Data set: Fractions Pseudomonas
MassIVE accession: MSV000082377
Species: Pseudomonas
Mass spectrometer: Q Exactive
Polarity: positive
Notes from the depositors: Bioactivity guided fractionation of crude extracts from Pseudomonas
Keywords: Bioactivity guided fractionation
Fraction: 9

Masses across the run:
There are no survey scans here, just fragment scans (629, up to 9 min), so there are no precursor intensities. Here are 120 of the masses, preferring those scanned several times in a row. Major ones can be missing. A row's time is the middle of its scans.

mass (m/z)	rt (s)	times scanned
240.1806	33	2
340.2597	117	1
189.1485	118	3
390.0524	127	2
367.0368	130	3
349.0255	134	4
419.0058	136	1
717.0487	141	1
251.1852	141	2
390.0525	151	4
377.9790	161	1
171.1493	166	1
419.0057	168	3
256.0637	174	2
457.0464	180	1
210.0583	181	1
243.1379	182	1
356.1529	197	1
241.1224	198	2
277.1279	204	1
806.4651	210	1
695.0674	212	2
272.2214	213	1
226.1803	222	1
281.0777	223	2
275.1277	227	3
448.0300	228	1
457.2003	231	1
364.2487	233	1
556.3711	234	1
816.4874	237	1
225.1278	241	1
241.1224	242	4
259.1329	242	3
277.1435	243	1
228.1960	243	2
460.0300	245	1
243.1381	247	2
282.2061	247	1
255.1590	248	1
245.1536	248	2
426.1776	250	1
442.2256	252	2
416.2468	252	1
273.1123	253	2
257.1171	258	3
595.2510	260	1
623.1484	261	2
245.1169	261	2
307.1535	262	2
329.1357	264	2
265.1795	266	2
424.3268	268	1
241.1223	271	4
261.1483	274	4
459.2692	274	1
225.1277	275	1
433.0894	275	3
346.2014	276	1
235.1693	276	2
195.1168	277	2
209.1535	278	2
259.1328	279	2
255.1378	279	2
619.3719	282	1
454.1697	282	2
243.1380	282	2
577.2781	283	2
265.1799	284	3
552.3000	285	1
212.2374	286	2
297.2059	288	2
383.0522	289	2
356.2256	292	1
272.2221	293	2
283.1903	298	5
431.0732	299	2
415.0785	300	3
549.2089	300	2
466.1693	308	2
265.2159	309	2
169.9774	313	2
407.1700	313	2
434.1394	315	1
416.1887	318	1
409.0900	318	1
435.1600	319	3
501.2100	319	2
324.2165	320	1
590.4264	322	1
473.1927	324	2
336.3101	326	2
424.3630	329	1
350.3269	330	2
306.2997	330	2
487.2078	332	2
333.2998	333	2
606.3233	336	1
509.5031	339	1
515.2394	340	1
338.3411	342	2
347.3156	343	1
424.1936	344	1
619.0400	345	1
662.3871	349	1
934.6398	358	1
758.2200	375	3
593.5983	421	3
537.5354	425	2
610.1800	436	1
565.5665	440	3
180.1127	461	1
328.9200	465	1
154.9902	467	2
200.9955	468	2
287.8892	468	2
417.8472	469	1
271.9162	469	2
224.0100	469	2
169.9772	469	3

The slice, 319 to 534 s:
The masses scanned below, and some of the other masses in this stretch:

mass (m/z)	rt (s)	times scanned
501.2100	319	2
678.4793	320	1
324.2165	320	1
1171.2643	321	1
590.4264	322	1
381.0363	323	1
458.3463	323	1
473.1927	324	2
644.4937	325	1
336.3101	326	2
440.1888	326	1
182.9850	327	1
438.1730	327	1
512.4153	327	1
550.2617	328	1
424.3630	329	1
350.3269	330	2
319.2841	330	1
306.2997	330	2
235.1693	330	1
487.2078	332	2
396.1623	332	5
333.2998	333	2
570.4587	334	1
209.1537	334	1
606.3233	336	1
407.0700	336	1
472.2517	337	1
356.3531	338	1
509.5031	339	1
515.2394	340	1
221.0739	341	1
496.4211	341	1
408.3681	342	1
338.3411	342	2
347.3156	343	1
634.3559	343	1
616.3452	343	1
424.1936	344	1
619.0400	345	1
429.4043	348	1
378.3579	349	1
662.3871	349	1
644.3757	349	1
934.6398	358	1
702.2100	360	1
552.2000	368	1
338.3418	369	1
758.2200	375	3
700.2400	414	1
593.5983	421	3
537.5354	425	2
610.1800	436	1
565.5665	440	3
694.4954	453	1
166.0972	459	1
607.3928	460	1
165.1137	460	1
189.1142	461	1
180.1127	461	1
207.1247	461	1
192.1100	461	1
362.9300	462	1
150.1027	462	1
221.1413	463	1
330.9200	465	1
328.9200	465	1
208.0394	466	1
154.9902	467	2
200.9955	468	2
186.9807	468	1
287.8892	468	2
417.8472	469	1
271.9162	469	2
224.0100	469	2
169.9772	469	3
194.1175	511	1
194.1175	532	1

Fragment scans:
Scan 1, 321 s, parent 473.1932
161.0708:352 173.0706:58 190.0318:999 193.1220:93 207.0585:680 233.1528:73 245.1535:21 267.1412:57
Tentative formulas, best first: C25H33N2O3S2+, score 0.09.

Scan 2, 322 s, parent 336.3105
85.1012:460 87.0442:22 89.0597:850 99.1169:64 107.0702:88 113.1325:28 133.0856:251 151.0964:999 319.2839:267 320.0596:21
Likely Triethylene Glycol Monododecyl Ether, CCCCCCCCCCCCOCCOCCOCCO or a close isomer (C18H38O4, [M+NH4]+). Likely class: Organooxygen compounds.
Peak assignments:
- 319.2839: C18H39O4+ (NH3 lost)
- 151.0964: C6H15O4+ (C12H27N lost)
- 107.0702: C4H11O3+
- 99.1169: C7H15+
- 85.1012: C6H13+

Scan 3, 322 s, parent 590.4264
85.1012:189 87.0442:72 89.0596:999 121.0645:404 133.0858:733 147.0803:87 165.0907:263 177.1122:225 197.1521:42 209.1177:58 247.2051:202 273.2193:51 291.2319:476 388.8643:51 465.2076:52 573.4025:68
[M+NH4]+ of C31H56O9; a weak lead is CCCCCCCCCc1ccc(OCCOCCOCCOCCOCCOCCOCCOCCO)cc1 or something close to it. Likely class: Phenol ethers.
Peak assignments:
- 291.2319: C19H31O2+
- 247.2051: C17H27O+
- 209.1177: C12H17O3+
- 165.0907: C10H13O2+
- 147.0803: C10H11O+
- 121.0645: C8H9O+
- 87.0442: C4H7O2+
- 85.1012: C6H13+
Ranked candidates for C31H56O9 [M+NH4]+:
- CCCCCCCCCc1ccc(OCCOCCOCCOCCOCCOCCOCCOCCO)cc1: 0.30
- CCCCCCC(C)(C)c1ccc(OCCOCCOCCOCCOCCOCCOCCOCCO)cc1: 0.20
- not listed: 0.50

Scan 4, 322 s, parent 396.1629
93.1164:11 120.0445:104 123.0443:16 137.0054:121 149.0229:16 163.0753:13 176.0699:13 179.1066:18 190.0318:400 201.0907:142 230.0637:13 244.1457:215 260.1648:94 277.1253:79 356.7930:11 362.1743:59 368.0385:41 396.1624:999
Tentative composition C23H26NO3S+.
Peak assignments:
- 396.1624: C23H26NO3S+ (precursor)
- 362.1743: C23H24NO3+ (H2S lost)
- 277.1253: C16H21O2S+ (C7H5NO lost)
- 260.1648: C16H22NO2+ (C7H4OS lost)
- 244.1457: C16H20O2+•
- 201.0907: C13H13O2+ (C10H13NOS lost)
- 190.0318: C10H8NOS+
- 179.1066: C11H15O2+
- 149.0229: C8H5O3+
- 137.0054: C7H5OS+
- 123.0443: C7H7O2+
- 120.0445: C7H6NO+

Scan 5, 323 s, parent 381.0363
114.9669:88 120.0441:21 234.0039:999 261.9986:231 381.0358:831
Tentative composition C19H13N2O3S2+.
Peak assignments:
- 381.0358: C19H13N2O3S2+ (precursor)
- 261.9986: C12H8NO2S2+ (C7H5NO lost)
- 234.0039: C11H8NOS2+ (C8H5NO2 lost)
- 114.9669: C4H3S2+

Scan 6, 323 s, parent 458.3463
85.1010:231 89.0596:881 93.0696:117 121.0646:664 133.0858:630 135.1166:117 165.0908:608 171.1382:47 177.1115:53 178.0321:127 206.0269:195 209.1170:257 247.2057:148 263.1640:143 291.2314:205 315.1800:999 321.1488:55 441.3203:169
C25H48NO6+; most likely C25H44O6 as [M+NH4]+. No structure assigned. Likely class: Benzene and substituted derivatives.
Peak assignments:
- 441.3203: C25H45O6+ (NH3 lost)
- 315.1800: C16H27O6+ (C9H21N lost)
- 247.2057: C17H27O+
- 209.1170: C12H17O3+
- 171.1382: C10H19O2+
- 165.0908: C10H13O2+
- 135.1166: C10H15+
- 121.0646: C8H9O+
- 93.0696: C7H9+
- 85.1010: C6H13+
Ranked candidates for C25H44O6 [M+NH4]+:
- CCCCCCC(C)(C)c1ccc(OCCOCCOCCOCCOCCO)cc1: 0.28
- CCCCCCCCCc1ccc(OCCOCCOCCOCCOCCO)cc1: 0.14
- not listed: 0.58

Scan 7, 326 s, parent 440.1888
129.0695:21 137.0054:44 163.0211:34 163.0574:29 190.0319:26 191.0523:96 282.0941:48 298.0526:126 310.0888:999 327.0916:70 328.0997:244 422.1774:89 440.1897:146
Tentative composition C25H30NO4S+.
Peak assignments:
- 440.1897: C25H30NO4S+ (precursor)
- 422.1774: C25H28NO3S+ (H2O lost)
- 328.0997: C18H18NO3S+ (C7H12O lost)
- 310.0888: C18H16NO2S+ (C7H14O2 lost)
- 298.0526: C16H12NO3S+ (C9H18O lost)
- 282.0941: C17H16NOS+ (C8H14O3 lost)
- 191.0523: C11H11OS+
- 137.0054: C7H5OS+

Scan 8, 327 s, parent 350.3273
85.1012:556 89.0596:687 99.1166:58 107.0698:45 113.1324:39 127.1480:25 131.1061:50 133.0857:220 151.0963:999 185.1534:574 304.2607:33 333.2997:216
[M+NH4]+ of C19H40O4; a weak lead is 2-[2-(2-tridecoxyethoxy)ethoxy]ethanol, CCCCCCCCCCCCCOCCOCCOCCO or something close to it. Likely class: Organooxygen compounds.
Peak assignments:
- 333.2997: C19H41O4+ (NH3 lost)
- 185.1534: C11H21O2+
- 151.0963: C6H15O4+ (C13H29N lost)
- 131.1061: C7H15O2+
- 107.0698: C4H11O3+
- 99.1166: C7H15+
- 85.1012: C6H13+

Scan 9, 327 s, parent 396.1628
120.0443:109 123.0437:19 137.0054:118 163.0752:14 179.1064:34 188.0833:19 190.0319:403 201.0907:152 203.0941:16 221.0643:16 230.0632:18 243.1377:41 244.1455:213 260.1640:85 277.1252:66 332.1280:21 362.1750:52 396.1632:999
Tentative composition C23H26NO3S+.
Peak assignments:
- 396.1632: C23H26NO3S+ (precursor)
- 362.1750: C23H24NO3+ (H2S lost)
- 332.1280: C21H18NO3+
- 277.1252: C16H21O2S+ (C7H5NO lost)
- 260.1640: C16H22NO2+ (C7H4OS lost)
- 244.1455: C16H20O2+•
- 243.1377: C16H19O2+ (C7H7NOS lost)
- 230.0632: C13H12NOS+ (C10H14O2 lost)
- 201.0907: C13H13O2+ (C10H13NOS lost)
- 190.0319: C10H8NOS+
- 179.1064: C11H15O2+
- 137.0054: C7H5OS+
- 123.0437: C7H7O2+
- 120.0443: C7H6NO+

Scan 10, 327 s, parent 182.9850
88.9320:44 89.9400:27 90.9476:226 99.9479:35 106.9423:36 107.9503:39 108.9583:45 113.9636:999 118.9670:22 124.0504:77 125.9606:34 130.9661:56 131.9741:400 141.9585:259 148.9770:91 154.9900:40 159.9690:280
Likely inorganic or metal-containing ion.

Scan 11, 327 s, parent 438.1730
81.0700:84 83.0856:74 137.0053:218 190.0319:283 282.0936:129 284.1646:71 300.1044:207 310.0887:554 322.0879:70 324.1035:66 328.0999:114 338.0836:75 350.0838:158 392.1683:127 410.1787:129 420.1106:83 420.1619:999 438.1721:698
C25H28NO4S+; most likely C25H27NO4S as [M+H]+. No structure assigned.
Peak assignments:
- 438.1721: C25H28NO4S+ (precursor)
- 420.1619: C25H26NO3S+ (H2O lost)
- 410.1787: C24H28NO3S+ (CO lost)
- 392.1683: C24H26NO2S+ (CH2O2 lost)
- 350.0838: C20H16NO3S+ (C5H12O lost)
- 338.0836: C19H16NO3S+ (C6H12O lost)
- 328.0999: C18H18NO3S+ (C7H10O lost)
- 324.1035: C19H18NO2S+ (C6H10O2 lost)
- 322.0879: C19H16NO2S+ (C6H12O2 lost)
- 310.0887: C18H16NO2S+ (C7H12O2 lost)
- 300.1044: C17H18NO2S+ (C8H10O2 lost)
- 284.1646: C18H22NO2+ (C7H6O2S lost)
- 282.0936: C17H16NOS+ (C8H12O3 lost)
- 190.0319: C10H8NOS+
- 137.0053: C7H5OS+
- 83.0856: C6H11+
- 81.0700: C6H9+

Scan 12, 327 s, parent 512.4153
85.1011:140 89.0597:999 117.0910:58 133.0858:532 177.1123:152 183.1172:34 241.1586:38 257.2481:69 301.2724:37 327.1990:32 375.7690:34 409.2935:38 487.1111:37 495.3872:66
[M+NH4]+ of C26H54O8; a weak lead is Dodecylheptaglycol, CCCCCCCCCCCCOCCOCCOCCOCCOCCOCCOCCO or something close to it. Likely class: Organooxygen compounds.
Peak assignments:
- 495.3872: C26H55O8+ (NH3 lost)
- 257.2481: C16H33O2+
- 177.1123: C8H17O4+
- 133.0858: C6H13O3+
- 117.0910: C6H13O2+
- 89.0597: C4H9O2+
- 85.1011: C6H13+

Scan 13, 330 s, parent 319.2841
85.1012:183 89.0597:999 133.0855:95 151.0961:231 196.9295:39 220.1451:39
Comes out with scan 2, and the two masses fit one molecule, C18H38O4, as [M+NH4]+ there and [M+H]+ here. Likely Triethylene Glycol Monododecyl Ether, CCCCCCCCCCCCOCCOCCOCCO or a close isomer (C18H38O4, [M+H]+). Likely class: Organooxygen compounds.
Peak assignments:
- 151.0961: C6H15O4+ (C12H24 lost)
- 85.1012: C6H13+

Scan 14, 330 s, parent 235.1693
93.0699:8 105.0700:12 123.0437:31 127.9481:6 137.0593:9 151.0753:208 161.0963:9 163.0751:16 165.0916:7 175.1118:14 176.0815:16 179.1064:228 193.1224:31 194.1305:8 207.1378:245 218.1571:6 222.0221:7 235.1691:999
Composition C15H23O2+; not identified further.
Peak assignments:
- 235.1691: C15H23O2+ (precursor)
- 207.1378: C13H19O2+ (C2H4 lost)
- 193.1224: C12H17O2+ (C3H6 lost)
- 179.1064: C11H15O2+ (C4H8 lost)
- 175.1118: C12H15O+ (C3H8O lost)
- 163.0751: C10H11O2+ (C5H12 lost)
- 151.0753: C9H11O2+ (C6H12 lost)
- 123.0437: C7H7O2+ (C8H16 lost)
- 105.0700: C8H9+ (C7H14O2 lost)

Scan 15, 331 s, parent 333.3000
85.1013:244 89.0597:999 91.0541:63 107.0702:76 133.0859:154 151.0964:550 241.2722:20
Comes out with scan 8, and the two masses fit one molecule, C19H40O4, as [M+NH4]+ there and [M+H]+ here. [M+H]+ of C19H40O4; a weak lead is 2-[2-(2-tridecoxyethoxy)ethoxy]ethanol, CCCCCCCCCCCCCOCCOCCOCCO or something close to it. Likely class: Organooxygen compounds.
Peak assignments:
- 151.0964: C6H15O4+ (C13H26 lost)
- 107.0702: C4H11O3+
- 91.0541: C7H7+
- 85.1013: C6H13+

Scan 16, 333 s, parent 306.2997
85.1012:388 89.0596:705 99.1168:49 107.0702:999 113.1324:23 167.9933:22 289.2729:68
C17H40NO3+; most likely C17H36O3 as [M+NH4]+. No structure assigned. Likely class: Organooxygen compounds.
Peak assignments:
- 289.2729: C17H37O3+ (NH3 lost)
- 107.0702: C4H11O3+ (C13H29N lost)
- 99.1168: C7H15+
- 85.1012: C6H13+
Ranked candidates for C17H36O3 [M+NH4]+:
- 2-(2-tridecoxyethoxy)ethanol, CCCCCCCCCCCCCOCCOCCO: 0.16
- 2-[2-(11-methyldodecoxy)ethoxy]ethanol, CC(C)CCCCCCCCCCOCCOCCO: 0.08
- CCC(C)CCCCCCCCCOCCOCCO (in silico): 0.03
- not listed: 0.73

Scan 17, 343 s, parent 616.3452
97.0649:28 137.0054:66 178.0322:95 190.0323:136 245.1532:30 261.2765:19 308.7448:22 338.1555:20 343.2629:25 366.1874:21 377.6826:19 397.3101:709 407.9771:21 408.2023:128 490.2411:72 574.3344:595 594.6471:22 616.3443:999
Tentative formulas, best first: C32H51NNaO9+, score 0.32. Losses from the precursor: C2H2O to 574.3344.

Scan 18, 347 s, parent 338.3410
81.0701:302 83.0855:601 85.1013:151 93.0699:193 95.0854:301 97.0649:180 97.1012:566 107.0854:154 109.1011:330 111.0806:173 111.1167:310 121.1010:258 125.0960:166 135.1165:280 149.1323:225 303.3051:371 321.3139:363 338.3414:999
Composition C22H44NO+; not identified further. Likely class: Fatty Acyls.
Peak assignments:
- 338.3414: C22H44NO+ (precursor)
- 321.3139: C22H41O+ (NH3 lost)
- 303.3051: C22H39+ (H2O + NH3 lost)
- 149.1323: C11H17+
- 135.1165: C10H15+
- 125.0960: C8H13O+
- 121.1010: C9H13+
- 111.1167: C8H15+
- 111.0806: C7H11O+
- 109.1011: C8H13+
- 107.0854: C8H11+
- 97.1012: C7H13+
- 97.0649: C6H9O+
- 95.0854: C7H11+
- 93.0699: C7H9+
- 85.1013: C6H13+
- 83.0855: C6H11+
- 81.0701: C6H9+

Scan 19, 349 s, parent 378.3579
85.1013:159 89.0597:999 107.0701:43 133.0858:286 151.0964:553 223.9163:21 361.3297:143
[M+NH4]+ of C21H44O4; a weak lead is 2-[2-(2-pentadecoxyethoxy)ethoxy]ethanol, CCCCCCCCCCCCCCCOCCOCCOCCO or something close to it. Likely class: Organooxygen compounds.
Peak assignments:
- 361.3297: C21H45O4+ (NH3 lost)
- 151.0964: C6H15O4+
- 107.0701: C4H11O3+
- 85.1013: C6H13+

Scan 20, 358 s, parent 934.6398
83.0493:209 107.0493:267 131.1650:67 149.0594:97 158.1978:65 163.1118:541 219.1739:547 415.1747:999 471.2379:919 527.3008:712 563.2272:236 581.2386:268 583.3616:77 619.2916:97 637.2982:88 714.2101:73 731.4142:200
[M+NH4]+ of C56H84O10, probably CC(C)(C)c1cc(CCC(=O)OCC(CO)(COC(=O)CCc2cc(C(C)(C)C)c(O)c(C(C)(C)C)c2)COC(=O)CCc2cc(C(C)(C)C)c(O)c(C(C)(C)C)c2)cc(C(C)(C)C)c1O.
Peak assignments:
- 637.2982: C36H45O10+
- 583.3616: C35H51O7+
- 581.2386: C32H37O10+
- 527.3008: C31H43O7+
- 471.2379: C27H35O7+
- 415.1747: C23H27O7+
- 219.1739: C15H23O+ (*Cc1cc(C(C)(C)C)c(O)c(C(C)(C)C)c1)
- 163.1118: C11H15O+
- 149.0594: C9H9O2+
- 107.0493: C7H7O+ hydroxybenzyl
- 83.0493: C5H7O+
Ranked candidates for C56H84O10 [M+NH4]+:
- CC(C)(C)c1cc(CCC(=O)OCC(CO)(COC(=O)CCc2cc(C(C)(C)C)c(O)c(C(C)(C)C)c2)COC(=O)CCc2cc(C(C)(C)C)c(O)c(C(C)(C)C)c2)cc(C(C)(C)C)c1O: 0.73
- not listed: 0.27

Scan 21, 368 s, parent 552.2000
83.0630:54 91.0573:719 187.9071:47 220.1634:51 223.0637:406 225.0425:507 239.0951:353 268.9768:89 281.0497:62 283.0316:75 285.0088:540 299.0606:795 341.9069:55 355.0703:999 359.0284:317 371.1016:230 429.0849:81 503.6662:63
Likely siloxane background ion.

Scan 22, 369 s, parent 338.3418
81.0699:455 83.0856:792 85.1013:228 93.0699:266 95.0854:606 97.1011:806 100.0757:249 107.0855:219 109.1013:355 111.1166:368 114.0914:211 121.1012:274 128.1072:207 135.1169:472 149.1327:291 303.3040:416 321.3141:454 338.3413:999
Composition C22H44NO+; not identified further. Likely class: Fatty Acyls. Possibly formed in the source.
Peak assignments:
- 338.3413: C22H44NO+ (precursor)
- 321.3141: C22H41O+ (NH3 lost)
- 303.3040: C22H39+ (H2O + NH3 lost)
- 149.1327: C11H17+
- 135.1169: C10H15+
- 128.1072: C7H14NO+
- 121.1012: C9H13+
- 114.0914: C6H12NO+
- 111.1166: C8H15+
- 109.1013: C8H13+
- 107.0855: C8H11+
- 100.0757: C5H10NO+
- 97.1011: C7H13+
- 95.0854: C7H11+
- 93.0699: C7H9+
- 85.1013: C6H13+
- 83.0856: C6H11+
- 81.0699: C6H9+

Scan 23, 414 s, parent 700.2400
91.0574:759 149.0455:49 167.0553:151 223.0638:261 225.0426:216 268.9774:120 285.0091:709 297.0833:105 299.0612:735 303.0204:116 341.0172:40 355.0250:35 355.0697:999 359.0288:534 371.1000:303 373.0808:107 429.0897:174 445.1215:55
Likely siloxane background ion.

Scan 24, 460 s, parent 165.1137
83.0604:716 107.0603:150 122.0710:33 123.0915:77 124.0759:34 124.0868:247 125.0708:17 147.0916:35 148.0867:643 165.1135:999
Composition C8H13N4+; not identified further.
Peak assignments:
- 165.1135: C8H13N4+ (precursor)
- 148.0867: C8H10N3+ (NH3 lost)
- 124.0868: C6H10N3+ (C2H3N lost)
- 123.0915: C7H11N2+ (CH2N2 lost)
- 122.0710: C6H8N3+ (C2H5N lost)
- 107.0603: C6H7N2+ (C2H6N2 lost)
- 83.0604: C4H7N2+ (C4H6N2 lost)

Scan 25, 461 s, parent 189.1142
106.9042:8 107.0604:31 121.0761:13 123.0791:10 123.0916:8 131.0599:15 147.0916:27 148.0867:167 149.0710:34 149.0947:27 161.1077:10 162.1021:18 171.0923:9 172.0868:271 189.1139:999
Composition C10H13N4+; not identified further.
Peak assignments:
- 189.1139: C10H13N4+ (precursor)
- 172.0868: C10H10N3+ (NH3 lost)
- 162.1021: C9H12N3+ (HCN lost)
- 148.0867: C8H10N3+ (C2H3N lost)
- 147.0916: C9H11N2+ (CH2N2 lost)
- 131.0599: C8H7N2+ (C2H6N2 lost)
- 121.0761: C7H9N2+ (C3H4N2 lost)
- 107.0604: C6H7N2+ (C4H6N2 lost)

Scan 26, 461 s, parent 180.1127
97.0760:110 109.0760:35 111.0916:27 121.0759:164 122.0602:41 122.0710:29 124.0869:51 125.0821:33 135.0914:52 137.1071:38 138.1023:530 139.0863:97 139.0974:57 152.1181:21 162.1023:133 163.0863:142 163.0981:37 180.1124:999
C9H14N3O+; most likely C9H13N3O as [M+H]+. No structure assigned.
Peak assignments:
- 180.1124: C9H14N3O+ (precursor)
- 163.0863: C9H11N2O+ (NH3 lost)
- 162.1023: C9H12N3+ (H2O lost)
- 152.1181: C8H14N3+ (CO lost)
- 139.0863: C7H11N2O+ (C2H3N lost)
- 138.1023: C7H12N3+ (C2H2O lost)
- 137.1071: C8H13N2+ (HNCO lost)
- 135.0914: C8H11N2+ (CH3NO lost)
- 124.0869: C6H10N3+ (C3H4O lost)
- 122.0710: C6H8N3+ (C3H6O lost)
- 122.0602: C7H8NO+ (C2H6N2 lost)
- 121.0759: C7H9N2+ (C2H5NO lost)
- 111.0916: C6H11N2+ (C3H3NO lost)
- 109.0760: C6H9N2+ (C3H5NO lost)
- 97.0760: C5H9N2+ (C4H5NO lost)

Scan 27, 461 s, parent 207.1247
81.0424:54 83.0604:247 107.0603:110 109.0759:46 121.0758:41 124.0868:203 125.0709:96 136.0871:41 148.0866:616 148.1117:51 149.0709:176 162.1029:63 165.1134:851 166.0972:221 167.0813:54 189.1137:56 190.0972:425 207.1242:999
Composition C10H15N4O+; not identified further.
Peak assignments:
- 207.1242: C10H15N4O+ (precursor)
- 190.0972: C10H12N3O+ (NH3 lost)
- 189.1137: C10H13N4+ (H2O lost)
- 166.0972: C8H12N3O+ (C2H3N lost)
- 165.1134: C8H13N4+ (C2H2O lost)
- 162.1029: C9H12N3+ (CH3NO lost)
- 149.0709: C8H9N2O+ (C2H6N2 lost)
- 148.0866: C8H10N3+ (C2H5NO lost)
- 136.0871: C7H10N3+ (C3H5NO lost)
- 125.0709: C6H9N2O+ (C4H6N2 lost)
- 124.0868: C6H10N3+ (C4H5NO lost)
- 121.0758: C7H9N2+ (C3H6N2O lost)
- 109.0759: C6H9N2+ (C4H6N2O lost)
- 107.0603: C6H7N2+ (C4H8N2O lost)
- 83.0604: C4H7N2+ (C6H8N2O lost)

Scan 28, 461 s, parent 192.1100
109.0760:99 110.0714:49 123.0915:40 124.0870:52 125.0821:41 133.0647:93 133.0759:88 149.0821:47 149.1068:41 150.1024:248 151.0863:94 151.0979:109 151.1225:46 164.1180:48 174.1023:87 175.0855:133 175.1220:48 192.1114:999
Small ions: 150.1024 C8H12N3+, 123.0915 C7H11N2+, 109.0760 C6H9N2+.

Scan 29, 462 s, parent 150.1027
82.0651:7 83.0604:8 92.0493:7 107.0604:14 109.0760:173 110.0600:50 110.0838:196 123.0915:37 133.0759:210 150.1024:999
Composition C8H12N3+; not identified further.
Peak assignments:
- 150.1024: C8H12N3+ (precursor)
- 133.0759: C8H9N2+ (NH3 lost)
- 123.0915: C7H11N2+ (HCN lost)
- 109.0760: C6H9N2+ (C2H3N lost)
- 107.0604: C6H7N2+ (C2H5N lost)

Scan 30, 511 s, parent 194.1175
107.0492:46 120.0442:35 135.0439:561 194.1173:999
Composition C11H16NO2+; not identified further.
Peak assignments:
- 194.1173: C11H16NO2+ (precursor)
- 135.0439: C8H7O2+ (C3H9N lost)
- 120.0442: C7H6NO+ (C4H10O lost)
- 107.0492: C7H7O+ (C4H9NO lost)

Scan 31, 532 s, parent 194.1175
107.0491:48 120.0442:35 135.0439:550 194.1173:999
Composition C11H16NO2+; not identified further.
Peak assignments:
- 194.1173: C11H16NO2+ (precursor)
- 135.0439: C8H7O2+ (C3H9N lost)
- 120.0442: C7H6NO+ (C4H10O lost)
- 107.0491: C7H7O+ (C4H9NO lost)

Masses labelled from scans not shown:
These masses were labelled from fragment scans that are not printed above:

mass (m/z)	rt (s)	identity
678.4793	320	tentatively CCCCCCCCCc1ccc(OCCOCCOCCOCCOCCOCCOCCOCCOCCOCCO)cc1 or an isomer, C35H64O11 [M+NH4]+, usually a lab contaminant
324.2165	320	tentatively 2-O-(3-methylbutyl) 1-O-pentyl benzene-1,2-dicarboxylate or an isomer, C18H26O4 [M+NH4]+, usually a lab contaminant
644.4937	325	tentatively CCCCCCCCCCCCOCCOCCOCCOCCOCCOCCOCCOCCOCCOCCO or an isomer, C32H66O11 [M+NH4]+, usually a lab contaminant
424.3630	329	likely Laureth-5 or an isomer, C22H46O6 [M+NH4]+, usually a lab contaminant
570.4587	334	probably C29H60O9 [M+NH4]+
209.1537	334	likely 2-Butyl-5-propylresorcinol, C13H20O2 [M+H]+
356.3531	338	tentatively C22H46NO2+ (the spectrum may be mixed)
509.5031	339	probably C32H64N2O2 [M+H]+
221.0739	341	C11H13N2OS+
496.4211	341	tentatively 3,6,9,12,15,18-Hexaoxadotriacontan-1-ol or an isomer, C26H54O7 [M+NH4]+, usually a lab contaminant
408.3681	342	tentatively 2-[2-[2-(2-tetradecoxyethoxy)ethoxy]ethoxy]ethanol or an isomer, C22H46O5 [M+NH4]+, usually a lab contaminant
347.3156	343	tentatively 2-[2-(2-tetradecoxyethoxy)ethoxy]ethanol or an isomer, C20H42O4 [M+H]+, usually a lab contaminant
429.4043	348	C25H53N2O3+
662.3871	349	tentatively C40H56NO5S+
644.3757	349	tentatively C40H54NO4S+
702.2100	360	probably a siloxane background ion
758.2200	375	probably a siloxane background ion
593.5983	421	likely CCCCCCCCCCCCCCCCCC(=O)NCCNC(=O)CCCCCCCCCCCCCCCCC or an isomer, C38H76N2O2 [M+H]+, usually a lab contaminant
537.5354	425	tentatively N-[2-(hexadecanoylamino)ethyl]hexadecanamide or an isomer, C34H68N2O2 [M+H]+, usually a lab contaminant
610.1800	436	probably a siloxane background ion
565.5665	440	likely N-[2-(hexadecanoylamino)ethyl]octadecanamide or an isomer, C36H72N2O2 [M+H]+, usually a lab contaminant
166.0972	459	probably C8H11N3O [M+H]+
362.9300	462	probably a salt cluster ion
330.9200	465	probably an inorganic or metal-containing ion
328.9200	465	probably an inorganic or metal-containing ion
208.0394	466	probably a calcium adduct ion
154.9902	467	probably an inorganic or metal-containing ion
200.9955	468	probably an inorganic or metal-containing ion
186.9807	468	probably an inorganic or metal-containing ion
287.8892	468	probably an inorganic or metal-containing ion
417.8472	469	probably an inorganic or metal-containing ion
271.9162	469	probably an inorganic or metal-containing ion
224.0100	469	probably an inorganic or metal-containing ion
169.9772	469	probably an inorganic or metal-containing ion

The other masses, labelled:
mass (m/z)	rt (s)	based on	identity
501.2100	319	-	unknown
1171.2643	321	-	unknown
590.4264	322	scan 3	tentatively CCCCCCCCCc1ccc(OCCOCCOCCOCCOCCOCCOCCOCCO)cc1 or an isomer, C31H56O9 [M+NH4]+, usually a lab contaminant
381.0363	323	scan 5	tentatively C19H13N2O3S2+
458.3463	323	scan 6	probably C25H44O6 [M+NH4]+
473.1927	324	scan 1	unknown
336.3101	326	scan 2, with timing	probably [M+NH4]+ of the molecule that gives 319.2841 (likely Triethylene Glycol Monododecyl Ether or an isomer), usually a lab contaminant
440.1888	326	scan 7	tentatively C25H30NO4S+
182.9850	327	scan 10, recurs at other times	probably an inorganic or metal-containing ion (perhaps background, or a peak's tail)
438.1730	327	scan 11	probably C25H27NO4S [M+H]+
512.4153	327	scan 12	tentatively Dodecylheptaglycol or an isomer, C26H54O8 [M+NH4]+, usually a lab contaminant
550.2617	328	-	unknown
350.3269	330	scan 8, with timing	probably [M+NH4]+ of the molecule that gives 333.2998 (tentatively 2-[2-(2-tridecoxyethoxy)ethoxy]ethanol or an isomer), usually a lab contaminant
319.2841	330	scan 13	likely Triethylene Glycol Monododecyl Ether or an isomer, C18H38O4 [M+H]+, usually a lab contaminant
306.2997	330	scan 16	probably C17H36O3 [M+NH4]+
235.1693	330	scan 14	C15H23O2+
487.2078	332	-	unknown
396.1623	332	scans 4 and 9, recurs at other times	tentatively C23H26NO3S+ (perhaps background, or a peak's tail)
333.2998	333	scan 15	tentatively 2-[2-(2-tridecoxyethoxy)ethoxy]ethanol or an isomer, C19H40O4 [M+H]+, usually a lab contaminant
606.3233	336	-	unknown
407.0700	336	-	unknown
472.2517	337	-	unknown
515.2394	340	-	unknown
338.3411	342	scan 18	C22H44NO+
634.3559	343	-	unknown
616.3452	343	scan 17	unknown
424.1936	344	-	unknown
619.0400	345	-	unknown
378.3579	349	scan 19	tentatively 2-[2-(2-pentadecoxyethoxy)ethoxy]ethanol or an isomer, C21H44O4 [M+NH4]+, usually a lab contaminant
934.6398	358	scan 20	likely CC(C)(C)c1cc(CCC(=O)OCC(CO)(COC(=O)CCc2cc(C(C)(C)C)c(O)c(C(C)(C)C)c2)COC(=O)CCc2cc(C(C)(C)C)c(O)c(C(C)(C)C)c2)cc(C(C)(C)C)c1O, C56H84O10 [M+NH4]+, usually a lab contaminant
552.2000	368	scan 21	probably a siloxane background ion
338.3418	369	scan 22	C22H44NO+
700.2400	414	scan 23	probably a siloxane background ion
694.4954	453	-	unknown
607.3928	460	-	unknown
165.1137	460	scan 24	C8H13N4+
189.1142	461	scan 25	C10H13N4+
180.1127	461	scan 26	probably C9H13N3O [M+H]+
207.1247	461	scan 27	C10H15N4O+
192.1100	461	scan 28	unknown
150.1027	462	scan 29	C8H12N3+
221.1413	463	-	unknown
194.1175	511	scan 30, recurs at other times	C11H16NO2+ (perhaps background, or a peak's tail)
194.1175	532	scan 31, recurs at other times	C11H16NO2+ (perhaps background, or a peak's tail)

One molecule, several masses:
- At 330 s, 2 masses probably come from one molecule, likely Triethylene Glycol Monododecyl Ether or an isomer (C18H38O4), usually a lab contaminant: 319.2841 [M+H]+ and 336.3101 [M+NH4]+.
- At 333 s, 2 masses probably come from one molecule, tentatively 2-[2-(2-tridecoxyethoxy)ethoxy]ethanol or an isomer (C19H40O4), usually a lab contaminant: 333.2998 [M+H]+ and 350.3269 [M+NH4]+.